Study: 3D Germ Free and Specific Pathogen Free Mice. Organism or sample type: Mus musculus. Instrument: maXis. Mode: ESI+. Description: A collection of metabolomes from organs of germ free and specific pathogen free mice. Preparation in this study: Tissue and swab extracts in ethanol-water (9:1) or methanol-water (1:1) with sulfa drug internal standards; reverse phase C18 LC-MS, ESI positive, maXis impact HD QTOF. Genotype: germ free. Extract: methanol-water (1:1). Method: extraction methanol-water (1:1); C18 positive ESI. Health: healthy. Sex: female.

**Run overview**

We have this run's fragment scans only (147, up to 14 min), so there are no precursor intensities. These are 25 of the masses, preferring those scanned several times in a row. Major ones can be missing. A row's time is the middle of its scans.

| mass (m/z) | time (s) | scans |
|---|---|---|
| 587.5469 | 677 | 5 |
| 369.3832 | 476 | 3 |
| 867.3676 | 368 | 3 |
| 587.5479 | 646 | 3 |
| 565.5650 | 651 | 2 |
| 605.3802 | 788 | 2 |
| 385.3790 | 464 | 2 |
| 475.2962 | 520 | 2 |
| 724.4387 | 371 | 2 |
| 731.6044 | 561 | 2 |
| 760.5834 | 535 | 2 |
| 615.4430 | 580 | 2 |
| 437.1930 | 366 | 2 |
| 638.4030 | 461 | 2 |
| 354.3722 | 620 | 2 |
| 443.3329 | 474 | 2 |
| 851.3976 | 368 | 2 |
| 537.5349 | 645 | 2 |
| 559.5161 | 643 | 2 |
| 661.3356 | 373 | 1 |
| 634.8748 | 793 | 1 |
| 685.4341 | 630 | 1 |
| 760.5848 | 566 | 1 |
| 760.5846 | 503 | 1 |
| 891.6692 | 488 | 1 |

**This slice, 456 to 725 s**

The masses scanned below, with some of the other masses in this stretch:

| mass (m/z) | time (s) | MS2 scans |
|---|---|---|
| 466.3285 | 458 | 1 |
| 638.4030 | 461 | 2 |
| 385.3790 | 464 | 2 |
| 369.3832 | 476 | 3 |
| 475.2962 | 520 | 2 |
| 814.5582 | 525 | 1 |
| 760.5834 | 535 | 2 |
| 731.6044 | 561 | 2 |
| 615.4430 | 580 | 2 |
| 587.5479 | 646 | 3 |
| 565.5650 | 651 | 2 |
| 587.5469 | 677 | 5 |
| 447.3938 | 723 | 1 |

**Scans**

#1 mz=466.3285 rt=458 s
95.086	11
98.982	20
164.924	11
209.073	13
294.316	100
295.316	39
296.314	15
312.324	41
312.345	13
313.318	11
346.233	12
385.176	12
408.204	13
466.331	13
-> Composition C23H49NO6P+; not identified further.

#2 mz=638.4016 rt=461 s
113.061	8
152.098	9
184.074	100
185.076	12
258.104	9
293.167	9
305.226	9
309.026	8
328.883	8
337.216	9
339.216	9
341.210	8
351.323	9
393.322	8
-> Ion formula probably C31H61NO10P+.
Assigned peaks: 113.061 = C6H9O2+; 184.074 = C5H15NO4P+; 337.216 = C23H29O2+; 339.216 = C19H31O5+; 393.322 = C21H45O6+

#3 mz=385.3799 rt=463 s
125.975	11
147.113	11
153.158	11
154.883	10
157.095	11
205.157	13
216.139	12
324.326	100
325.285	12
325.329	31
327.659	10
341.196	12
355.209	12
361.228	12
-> Ion formula probably C23H49N2O2+. This scan alone may not settle the call. Some main peaks are unassigned, so the spectrum may be mixed.

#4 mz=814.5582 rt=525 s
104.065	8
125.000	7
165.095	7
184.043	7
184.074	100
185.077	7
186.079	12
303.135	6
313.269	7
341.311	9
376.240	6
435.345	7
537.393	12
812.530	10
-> Likely the lipid PC 36:4;O2 (C44H80NO10P, [M+H]+).
Assigned peaks: 125.000 = C2H6O4P+; 184.074 = C5H15NO4P+; 303.135 = C14H24O5P+; 435.345 = C27H47O4+; 537.393 = C28H58O7P+

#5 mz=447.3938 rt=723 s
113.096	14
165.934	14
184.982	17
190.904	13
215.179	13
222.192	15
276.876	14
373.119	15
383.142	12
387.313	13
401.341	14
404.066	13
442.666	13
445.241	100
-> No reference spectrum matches. No formula scored well. By mass alone: 113.096 C7H13O+.

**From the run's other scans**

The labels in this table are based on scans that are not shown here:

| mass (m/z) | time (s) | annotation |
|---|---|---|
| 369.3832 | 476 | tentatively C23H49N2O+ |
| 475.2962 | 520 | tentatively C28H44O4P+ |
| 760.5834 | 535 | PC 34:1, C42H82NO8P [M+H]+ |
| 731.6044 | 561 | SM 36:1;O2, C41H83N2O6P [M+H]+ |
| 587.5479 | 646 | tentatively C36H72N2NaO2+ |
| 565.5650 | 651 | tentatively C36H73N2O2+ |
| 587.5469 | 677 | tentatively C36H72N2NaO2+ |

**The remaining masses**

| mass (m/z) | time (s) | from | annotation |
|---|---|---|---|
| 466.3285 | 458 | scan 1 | probably C23H49NO6P+ |
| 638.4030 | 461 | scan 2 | tentatively C31H61NO10P+ |
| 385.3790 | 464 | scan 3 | tentatively C23H49N2O2+ (the spectrum may be mixed) |
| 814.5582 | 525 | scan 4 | likely PC 36:4;O2, C44H80NO10P [M+H]+ |
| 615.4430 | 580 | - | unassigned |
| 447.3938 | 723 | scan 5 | unassigned |